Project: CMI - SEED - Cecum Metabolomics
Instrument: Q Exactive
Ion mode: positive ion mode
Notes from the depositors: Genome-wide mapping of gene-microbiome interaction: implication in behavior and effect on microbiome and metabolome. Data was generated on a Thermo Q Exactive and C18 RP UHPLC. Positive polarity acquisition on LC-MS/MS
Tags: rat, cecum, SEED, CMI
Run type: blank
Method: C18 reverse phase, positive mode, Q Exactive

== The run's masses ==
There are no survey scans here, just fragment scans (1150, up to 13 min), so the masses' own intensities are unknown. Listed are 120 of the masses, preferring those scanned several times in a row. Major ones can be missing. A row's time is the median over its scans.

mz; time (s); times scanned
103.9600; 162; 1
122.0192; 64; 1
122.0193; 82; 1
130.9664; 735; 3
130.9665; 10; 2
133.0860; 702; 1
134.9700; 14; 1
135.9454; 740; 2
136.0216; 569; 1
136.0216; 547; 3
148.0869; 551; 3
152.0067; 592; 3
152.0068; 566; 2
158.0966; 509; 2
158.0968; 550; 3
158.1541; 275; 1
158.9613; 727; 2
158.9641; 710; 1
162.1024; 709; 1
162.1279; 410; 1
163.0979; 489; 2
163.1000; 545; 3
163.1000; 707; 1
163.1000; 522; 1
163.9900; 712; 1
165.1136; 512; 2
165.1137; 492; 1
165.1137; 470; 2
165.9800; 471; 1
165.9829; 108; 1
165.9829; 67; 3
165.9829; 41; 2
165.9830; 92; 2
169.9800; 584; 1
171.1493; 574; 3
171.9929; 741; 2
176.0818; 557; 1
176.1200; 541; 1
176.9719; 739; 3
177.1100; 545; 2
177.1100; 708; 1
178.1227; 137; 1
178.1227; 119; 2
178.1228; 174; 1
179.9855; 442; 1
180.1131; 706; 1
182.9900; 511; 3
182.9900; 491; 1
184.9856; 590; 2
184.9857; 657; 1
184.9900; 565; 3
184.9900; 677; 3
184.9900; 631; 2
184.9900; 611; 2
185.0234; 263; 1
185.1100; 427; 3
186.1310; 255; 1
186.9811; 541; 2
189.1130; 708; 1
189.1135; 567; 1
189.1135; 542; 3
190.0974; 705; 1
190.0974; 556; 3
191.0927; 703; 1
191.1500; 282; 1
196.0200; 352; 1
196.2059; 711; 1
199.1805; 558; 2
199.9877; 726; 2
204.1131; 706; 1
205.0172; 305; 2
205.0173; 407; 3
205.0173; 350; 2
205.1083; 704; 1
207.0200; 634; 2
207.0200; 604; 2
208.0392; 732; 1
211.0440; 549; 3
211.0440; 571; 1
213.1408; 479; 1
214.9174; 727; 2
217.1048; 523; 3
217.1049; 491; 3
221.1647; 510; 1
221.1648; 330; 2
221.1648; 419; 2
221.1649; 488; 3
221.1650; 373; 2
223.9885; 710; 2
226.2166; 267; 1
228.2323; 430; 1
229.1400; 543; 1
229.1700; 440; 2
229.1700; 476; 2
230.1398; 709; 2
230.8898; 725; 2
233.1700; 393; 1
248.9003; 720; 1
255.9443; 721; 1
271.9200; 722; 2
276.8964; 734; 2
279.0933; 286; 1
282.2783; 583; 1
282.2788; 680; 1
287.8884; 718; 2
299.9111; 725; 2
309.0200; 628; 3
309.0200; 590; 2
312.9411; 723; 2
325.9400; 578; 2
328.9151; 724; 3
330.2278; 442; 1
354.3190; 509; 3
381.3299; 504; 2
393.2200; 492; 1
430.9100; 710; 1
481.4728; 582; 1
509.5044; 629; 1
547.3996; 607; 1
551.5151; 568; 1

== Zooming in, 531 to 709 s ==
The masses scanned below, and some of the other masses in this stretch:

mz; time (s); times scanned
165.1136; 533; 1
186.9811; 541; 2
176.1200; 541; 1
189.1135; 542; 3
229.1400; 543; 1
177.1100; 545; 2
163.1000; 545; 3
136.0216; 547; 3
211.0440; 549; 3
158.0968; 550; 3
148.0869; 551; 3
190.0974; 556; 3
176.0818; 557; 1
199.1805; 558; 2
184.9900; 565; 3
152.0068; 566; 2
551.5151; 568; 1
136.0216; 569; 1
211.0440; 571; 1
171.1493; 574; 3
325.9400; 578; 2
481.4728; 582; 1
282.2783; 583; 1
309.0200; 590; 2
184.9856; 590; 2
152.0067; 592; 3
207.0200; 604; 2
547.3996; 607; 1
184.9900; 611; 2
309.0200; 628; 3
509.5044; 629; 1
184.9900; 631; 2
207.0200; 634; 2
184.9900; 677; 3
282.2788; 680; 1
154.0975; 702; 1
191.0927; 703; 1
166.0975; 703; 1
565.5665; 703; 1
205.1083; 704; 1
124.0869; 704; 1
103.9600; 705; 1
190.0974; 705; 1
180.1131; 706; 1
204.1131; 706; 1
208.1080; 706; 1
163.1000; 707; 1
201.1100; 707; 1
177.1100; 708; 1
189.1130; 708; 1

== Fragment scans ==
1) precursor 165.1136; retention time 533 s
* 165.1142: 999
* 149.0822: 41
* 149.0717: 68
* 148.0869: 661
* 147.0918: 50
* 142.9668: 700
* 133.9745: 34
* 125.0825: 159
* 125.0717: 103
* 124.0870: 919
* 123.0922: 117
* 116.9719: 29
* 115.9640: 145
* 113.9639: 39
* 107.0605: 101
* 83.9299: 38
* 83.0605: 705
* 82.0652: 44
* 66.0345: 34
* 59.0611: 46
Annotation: Ion formula C8H13N4+; adduct and structure open. (p = 1.00).
Peak assignments:
- 59.0611 = C2H7N2+
- 82.0652 = C5H8N+ (loss of C3H5N3)
- 83.0605 = C4H7N2+ (loss of C4H6N2)
- 107.0605 = C6H7N2+ (loss of C2H6N2)
- 123.0922 = C7H11N2+ (loss of CH2N2)
- 124.0870 = C6H10N3+ (loss of C2H3N)
- 125.0825 = C5H9N4+ (loss of C3H4)
- 148.0869 = C8H10N3+ (loss of NH3)
- 149.0822 = C7H9N4+ (loss of CH4)
- 165.1142 = C8H13N4+ precursor

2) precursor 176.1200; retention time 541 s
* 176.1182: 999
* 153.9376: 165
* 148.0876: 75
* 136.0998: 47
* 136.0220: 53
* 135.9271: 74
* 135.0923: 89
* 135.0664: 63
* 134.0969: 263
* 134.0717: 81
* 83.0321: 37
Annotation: Ion formula C10H14N3+; adduct and structure open. (p = 0.92).
Peak assignments:
- 134.0717 = C7H8N3+ (loss of C3H6)
- 134.0969 = C9H12N+ (loss of CH2N2)
- 135.0923 = C8H11N2+ (loss of C2H3N)
- 136.0998 = C8H12N2+•
- 148.0876 = C8H10N3+ (loss of C2H4)
- 176.1182 = C10H14N3+ precursor

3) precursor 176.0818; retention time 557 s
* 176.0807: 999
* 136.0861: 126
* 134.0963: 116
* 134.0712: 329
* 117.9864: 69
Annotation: C9H10N3O+; most likely C9H9N3O as [M+H]+. No structure assigned. (p = 0.91).
Peak assignments:
- 134.0712 = C7H8N3+ (loss of C2H2O)
- 176.0807 = C9H10N3O+ precursor

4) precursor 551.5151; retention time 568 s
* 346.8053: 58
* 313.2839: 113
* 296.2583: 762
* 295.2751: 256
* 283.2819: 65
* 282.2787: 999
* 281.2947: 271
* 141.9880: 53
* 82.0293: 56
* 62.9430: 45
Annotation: Best ion formula, uncertain: C34H67N2O3+. (p = 0.84).
Peak assignments:
- 82.0293 = C4H4NO+
- 281.2947 = C18H37N2+
- 282.2787 = C18H36NO+
- 295.2751 = C18H35N2O+
- 296.2583 = C18H34NO2+
- 313.2839 = C18H37N2O2+

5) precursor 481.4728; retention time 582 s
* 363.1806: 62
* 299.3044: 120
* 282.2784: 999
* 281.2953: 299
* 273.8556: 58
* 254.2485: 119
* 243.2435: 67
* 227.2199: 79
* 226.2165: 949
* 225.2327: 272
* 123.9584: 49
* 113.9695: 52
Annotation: C30H61N2O2+; most likely C30H60N2O2 as [M+H]+. No structure assigned. (p = 0.96).
Candidates for C30H60N2O2 [M+H]+, with the chance of each:
- CCCCCCCCCCCCCCCC(=O)NCCNC(=O)CCCCCCCCCCC (in silico) 0.18
- other 0.82
Peak assignments:
- 225.2327 = C14H29N2+
- 226.2165 = C14H28NO+
- 243.2435 = C14H31N2O+
- 254.2485 = C16H32NO+
- 281.2953 = C18H37N2+
- 282.2784 = C18H36NO+
- 299.3044 = C18H39N2O+

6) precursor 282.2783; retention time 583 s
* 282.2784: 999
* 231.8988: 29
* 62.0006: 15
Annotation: Best ion formula, uncertain: C18H36NO+. This scan alone may not settle the call.

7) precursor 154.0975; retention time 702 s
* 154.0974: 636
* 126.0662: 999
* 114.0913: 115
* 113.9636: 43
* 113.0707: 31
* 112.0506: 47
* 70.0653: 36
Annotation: Ion formula C7H12N3O+; adduct and structure open. (p = 1.00).
Peak assignments:
- 112.0506 = C4H6N3O+ (loss of C3H6)
- 114.0913 = C6H12NO+ (loss of CN2)
- 126.0662 = C5H8N3O+ (loss of C2H4)
- 154.0974 = C7H12N3O+ precursor

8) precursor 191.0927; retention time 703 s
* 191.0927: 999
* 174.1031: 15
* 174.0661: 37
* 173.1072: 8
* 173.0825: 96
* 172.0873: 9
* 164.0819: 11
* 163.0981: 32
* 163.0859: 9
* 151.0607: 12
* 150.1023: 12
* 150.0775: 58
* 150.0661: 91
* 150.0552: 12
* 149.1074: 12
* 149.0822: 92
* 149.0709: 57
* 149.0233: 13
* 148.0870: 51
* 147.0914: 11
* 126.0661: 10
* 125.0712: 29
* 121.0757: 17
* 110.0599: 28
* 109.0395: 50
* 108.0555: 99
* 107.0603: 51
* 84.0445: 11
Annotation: Ion formula C9H11N4O+; adduct and structure open. (p = 1.00).
Peak assignments:
- 84.0445 = C4H6NO+
- 107.0603 = C6H7N2+ (loss of C3H4N2O)
- 108.0555 = C5H6N3+ (loss of C4H5NO)
- 109.0395 = C5H5N2O+ (loss of C4H6N2)
- 121.0757 = C7H9N2+ (loss of C2H2N2O)
- 125.0712 = C6H9N2O+ (loss of C3H2N2)
- 126.0661 = C5H8N3O+ (loss of C4H3N)
- 148.0870 = C8H10N3+ (loss of HNCO)
- 149.0709 = C8H9N2O+ (loss of CH2N2)
- 149.0822 = C7H9N4+ (loss of C2H2O)
- 150.0661 = C7H8N3O+ (loss of C2H3N)
- 151.0607 = C6H7N4O+ (loss of C3H4)
- 163.0981 = C8H11N4+ (loss of CO)
- 164.0819 = C8H10N3O+ (loss of HCN)
- 173.0825 = C9H9N4+ (loss of H2O)
- 174.0661 = C9H8N3O+ (loss of NH3)
- 191.0927 = C9H11N4O+ precursor

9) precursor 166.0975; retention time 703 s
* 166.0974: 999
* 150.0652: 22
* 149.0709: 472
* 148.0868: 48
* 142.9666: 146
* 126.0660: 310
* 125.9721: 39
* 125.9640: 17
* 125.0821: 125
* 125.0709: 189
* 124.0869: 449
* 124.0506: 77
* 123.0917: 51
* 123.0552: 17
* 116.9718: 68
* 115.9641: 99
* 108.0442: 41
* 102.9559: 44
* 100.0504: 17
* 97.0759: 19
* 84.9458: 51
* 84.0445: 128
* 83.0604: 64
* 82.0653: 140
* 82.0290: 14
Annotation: Ion formula C8H12N3O+; adduct and structure open. (p = 1.00).
Peak assignments:
- 82.0653 = C5H8N+ (loss of C3H4N2O)
- 83.0604 = C4H7N2+ (loss of C4H5NO)
- 84.0445 = C4H6NO+ (loss of C4H6N2)
- 108.0442 = C6H6NO+ (loss of C2H6N2)
- 123.0917 = C7H11N2+ (loss of HNCO)
- 124.0506 = C5H6N3O+ (loss of C3H6)
- 124.0869 = C6H10N3+ (loss of C2H2O)
- 125.0709 = C6H9N2O+ (loss of C2H3N)
- 126.0660 = C5H8N3O+ (loss of C3H4)
- 148.0868 = C8H10N3+ (loss of H2O)
- 149.0709 = C8H9N2O+ (loss of NH3)
- 150.0652 = C7H8N3O+ (loss of CH4)
- 166.0974 = C8H12N3O+ precursor

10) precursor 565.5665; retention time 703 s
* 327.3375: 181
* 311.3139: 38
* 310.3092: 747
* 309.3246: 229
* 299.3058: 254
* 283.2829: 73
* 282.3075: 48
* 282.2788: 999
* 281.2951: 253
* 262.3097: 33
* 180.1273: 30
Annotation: Likely N-[2-(hexadecanoylamino)ethyl]octadecanamide, CCCCCCCCCCCCCCCCCC(=O)NCCNC(=O)CCCCCCCCCCCCCCC or a close isomer (C36H72N2O2, [M+H]+). (p = 0.73). Class: Fatty Acyls.
Peak assignments:
- 281.2951 = C18H37N2+
- 282.2788 = C18H36NO+
- 299.3058 = C18H39N2O+
- 310.3092 = C20H40NO+
- 327.3375 = C20H43N2O+

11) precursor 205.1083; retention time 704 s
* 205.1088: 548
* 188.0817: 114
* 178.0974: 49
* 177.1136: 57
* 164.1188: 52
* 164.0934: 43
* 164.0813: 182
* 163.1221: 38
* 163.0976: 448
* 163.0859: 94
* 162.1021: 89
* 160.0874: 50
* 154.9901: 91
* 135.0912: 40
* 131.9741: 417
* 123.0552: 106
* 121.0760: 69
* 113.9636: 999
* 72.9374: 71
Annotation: Ion formula C10H13N4O+; adduct and structure open. Another ion of the same compound would help confirm this.

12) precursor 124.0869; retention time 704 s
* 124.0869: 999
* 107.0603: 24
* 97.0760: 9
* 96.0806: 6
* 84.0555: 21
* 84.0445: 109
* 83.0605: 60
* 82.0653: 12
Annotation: Ion formula C6H10N3+; adduct and structure open. (p = 1.00). Class: Diazines.
Peak assignments:
- 82.0653 = C5H8N+ (loss of CH2N2)
- 83.0605 = C4H7N2+ (loss of C2H3N)
- 84.0555 = C3H6N3+ (loss of C3H4)
- 97.0760 = C5H9N2+ (loss of HCN)
- 107.0603 = C6H7N2+ (loss of NH3)
- 124.0869 = C6H10N3+ precursor

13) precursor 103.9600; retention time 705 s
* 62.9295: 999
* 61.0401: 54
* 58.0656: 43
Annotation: Likely inorganic or metal-containing ion. (p = 0.80)

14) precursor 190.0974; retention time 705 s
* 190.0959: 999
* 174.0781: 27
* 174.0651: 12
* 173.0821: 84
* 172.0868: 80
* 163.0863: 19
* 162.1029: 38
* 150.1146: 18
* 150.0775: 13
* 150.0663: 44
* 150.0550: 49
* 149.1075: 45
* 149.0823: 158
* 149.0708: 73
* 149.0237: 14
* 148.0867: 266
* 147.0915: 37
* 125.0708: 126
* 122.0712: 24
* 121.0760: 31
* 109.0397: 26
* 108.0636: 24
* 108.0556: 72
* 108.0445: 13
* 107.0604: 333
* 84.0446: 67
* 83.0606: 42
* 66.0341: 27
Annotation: Losses from the precursor: H2O to 172.0868, CO to 162.1029, C2H2O to 148.0867, HNCO to 147.0915. Formula: undetermined. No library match.

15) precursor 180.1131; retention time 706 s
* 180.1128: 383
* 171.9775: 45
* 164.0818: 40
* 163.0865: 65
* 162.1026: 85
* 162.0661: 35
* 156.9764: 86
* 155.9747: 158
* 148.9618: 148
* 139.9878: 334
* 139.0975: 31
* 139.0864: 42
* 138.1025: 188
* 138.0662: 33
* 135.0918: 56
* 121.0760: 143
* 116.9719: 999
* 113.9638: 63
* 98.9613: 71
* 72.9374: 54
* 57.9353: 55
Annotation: Best ion formula, uncertain: C9H14N3O+. Some main peaks are unassigned, so the spectrum may be mixed.

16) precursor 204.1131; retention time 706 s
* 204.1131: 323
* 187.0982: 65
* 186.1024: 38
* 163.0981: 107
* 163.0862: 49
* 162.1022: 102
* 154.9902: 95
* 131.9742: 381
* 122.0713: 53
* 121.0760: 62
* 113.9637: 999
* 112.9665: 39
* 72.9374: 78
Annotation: Best ion formula, uncertain: C11H14N3O+. This spectrum alone may not be enough to confirm it. Some main peaks are unassigned, so the spectrum may be mixed.

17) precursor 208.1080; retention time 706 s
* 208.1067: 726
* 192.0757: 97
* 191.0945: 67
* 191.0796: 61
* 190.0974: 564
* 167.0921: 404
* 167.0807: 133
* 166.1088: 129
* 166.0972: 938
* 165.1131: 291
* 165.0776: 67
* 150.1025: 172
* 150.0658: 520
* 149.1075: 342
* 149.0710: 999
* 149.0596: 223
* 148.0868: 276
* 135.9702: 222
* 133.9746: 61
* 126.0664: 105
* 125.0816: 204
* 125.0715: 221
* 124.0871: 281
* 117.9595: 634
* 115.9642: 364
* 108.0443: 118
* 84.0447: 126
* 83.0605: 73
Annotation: Best ion formula, uncertain: C10H14N3O2+. (p = 0.52).
Candidates for C10H13N3O2 [M+H]+, with the chance of each:
- N-(3-acetamido-5-aminophenyl)acetamide, CC(=O)Nc1cc(N)cc(NC(C)=O)c1 0.10
- N-(3-acetamido-4-aminophenyl)acetamide, CC(=O)Nc1ccc(N)c(NC(C)=O)c1 0.05
- N-(4-acetamido-3-aminophenyl)acetamide, CC(=O)Nc1ccc(NC(C)=O)c(N)c1 0.03
- other 0.82
Peak assignments:
- 83.0605 = C4H7N2+
- 84.0447 = C4H6NO+
- 108.0443 = C6H6NO+
- 124.0871 = C6H10N3+ (loss of C4H4O2)
- 125.0715 = C6H9N2O+ (loss of C4H5NO)
- 126.0664 = C5H8N3O+ (loss of C5H6O)
- 148.0868 = C8H10N3+ (loss of C2H4O2)
- 149.0596 = C9H9O2+ (loss of CH5N3)
- 149.0710 = C8H9N2O+ (loss of C2H5NO)
- 149.1075 = C9H13N2+ (loss of CHNO2)
- 150.0658 = C7H8N3O+ (loss of C3H6O)
- 150.1025 = C8H12N3+ (loss of C2H2O2)
- 166.0972 = C8H12N3O+ (loss of C2H2O)
- 167.0807 = C8H11N2O2+ (loss of C2H3N)
- 190.0974 = C10H12N3O+ (loss of H2O)
- 208.1067 = C10H14N3O2+ precursor

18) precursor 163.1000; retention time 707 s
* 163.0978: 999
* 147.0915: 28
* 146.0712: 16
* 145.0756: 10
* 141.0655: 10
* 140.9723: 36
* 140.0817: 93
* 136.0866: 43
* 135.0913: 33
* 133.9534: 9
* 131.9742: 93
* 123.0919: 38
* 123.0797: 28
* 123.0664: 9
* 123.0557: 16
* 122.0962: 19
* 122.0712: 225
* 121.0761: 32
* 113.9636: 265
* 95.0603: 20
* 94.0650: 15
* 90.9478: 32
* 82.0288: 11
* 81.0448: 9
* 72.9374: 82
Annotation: Formula: undetermined. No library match.

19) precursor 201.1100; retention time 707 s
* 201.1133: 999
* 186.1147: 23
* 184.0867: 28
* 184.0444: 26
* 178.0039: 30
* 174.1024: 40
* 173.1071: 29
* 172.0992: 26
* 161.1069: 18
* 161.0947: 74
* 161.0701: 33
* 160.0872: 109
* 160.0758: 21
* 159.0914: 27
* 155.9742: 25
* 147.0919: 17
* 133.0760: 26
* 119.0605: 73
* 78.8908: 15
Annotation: Ranked ion formulas (unconfirmed): C9H14N4Na+, score 0.09. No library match.

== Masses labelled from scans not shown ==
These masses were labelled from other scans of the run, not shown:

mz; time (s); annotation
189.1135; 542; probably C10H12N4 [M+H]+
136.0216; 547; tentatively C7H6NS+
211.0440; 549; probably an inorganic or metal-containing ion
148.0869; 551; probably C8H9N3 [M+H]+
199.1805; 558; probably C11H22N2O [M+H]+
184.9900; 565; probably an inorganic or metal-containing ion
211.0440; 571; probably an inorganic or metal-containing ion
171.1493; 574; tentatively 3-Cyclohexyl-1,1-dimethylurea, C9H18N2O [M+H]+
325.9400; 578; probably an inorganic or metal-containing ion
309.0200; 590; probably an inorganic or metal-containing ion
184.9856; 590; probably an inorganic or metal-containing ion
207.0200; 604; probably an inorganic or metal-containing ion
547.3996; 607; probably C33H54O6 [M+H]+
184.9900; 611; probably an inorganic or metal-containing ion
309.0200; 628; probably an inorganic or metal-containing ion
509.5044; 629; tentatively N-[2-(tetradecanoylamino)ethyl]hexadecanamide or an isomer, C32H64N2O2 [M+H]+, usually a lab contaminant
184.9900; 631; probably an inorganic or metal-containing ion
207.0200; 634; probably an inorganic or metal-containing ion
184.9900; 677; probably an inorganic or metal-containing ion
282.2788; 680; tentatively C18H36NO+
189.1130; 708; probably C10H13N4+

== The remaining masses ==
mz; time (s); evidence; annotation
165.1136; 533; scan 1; C8H13N4+
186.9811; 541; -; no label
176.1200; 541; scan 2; C10H14N3+
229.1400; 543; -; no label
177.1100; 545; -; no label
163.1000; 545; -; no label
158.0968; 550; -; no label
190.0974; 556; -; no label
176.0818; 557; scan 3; probably C9H9N3O [M+H]+
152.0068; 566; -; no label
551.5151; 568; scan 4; tentatively C34H67N2O3+
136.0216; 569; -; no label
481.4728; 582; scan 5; probably C30H60N2O2 [M+H]+
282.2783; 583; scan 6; tentatively C18H36NO+
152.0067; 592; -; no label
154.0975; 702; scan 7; C7H12N3O+
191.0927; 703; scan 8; C9H11N4O+
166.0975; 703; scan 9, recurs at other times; C8H12N3O+ (perhaps background, or a peak's tail)
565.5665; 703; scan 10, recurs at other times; likely N-[2-(hexadecanoylamino)ethyl]octadecanamide or an isomer, C36H72N2O2 [M+H]+, usually a lab contaminant (perhaps background, or a peak's tail)
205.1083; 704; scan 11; probably C10H13N4O+
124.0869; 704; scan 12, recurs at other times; C6H10N3+ (perhaps background, or a peak's tail)
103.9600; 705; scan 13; probably an inorganic or metal-containing ion
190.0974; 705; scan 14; no label
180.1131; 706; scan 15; tentatively C9H14N3O+ (the spectrum may be mixed)
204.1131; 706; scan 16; tentatively C11H14N3O+ (the spectrum may be mixed)
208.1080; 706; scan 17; tentatively C10H14N3O2+
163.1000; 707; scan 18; no label
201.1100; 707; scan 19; no label
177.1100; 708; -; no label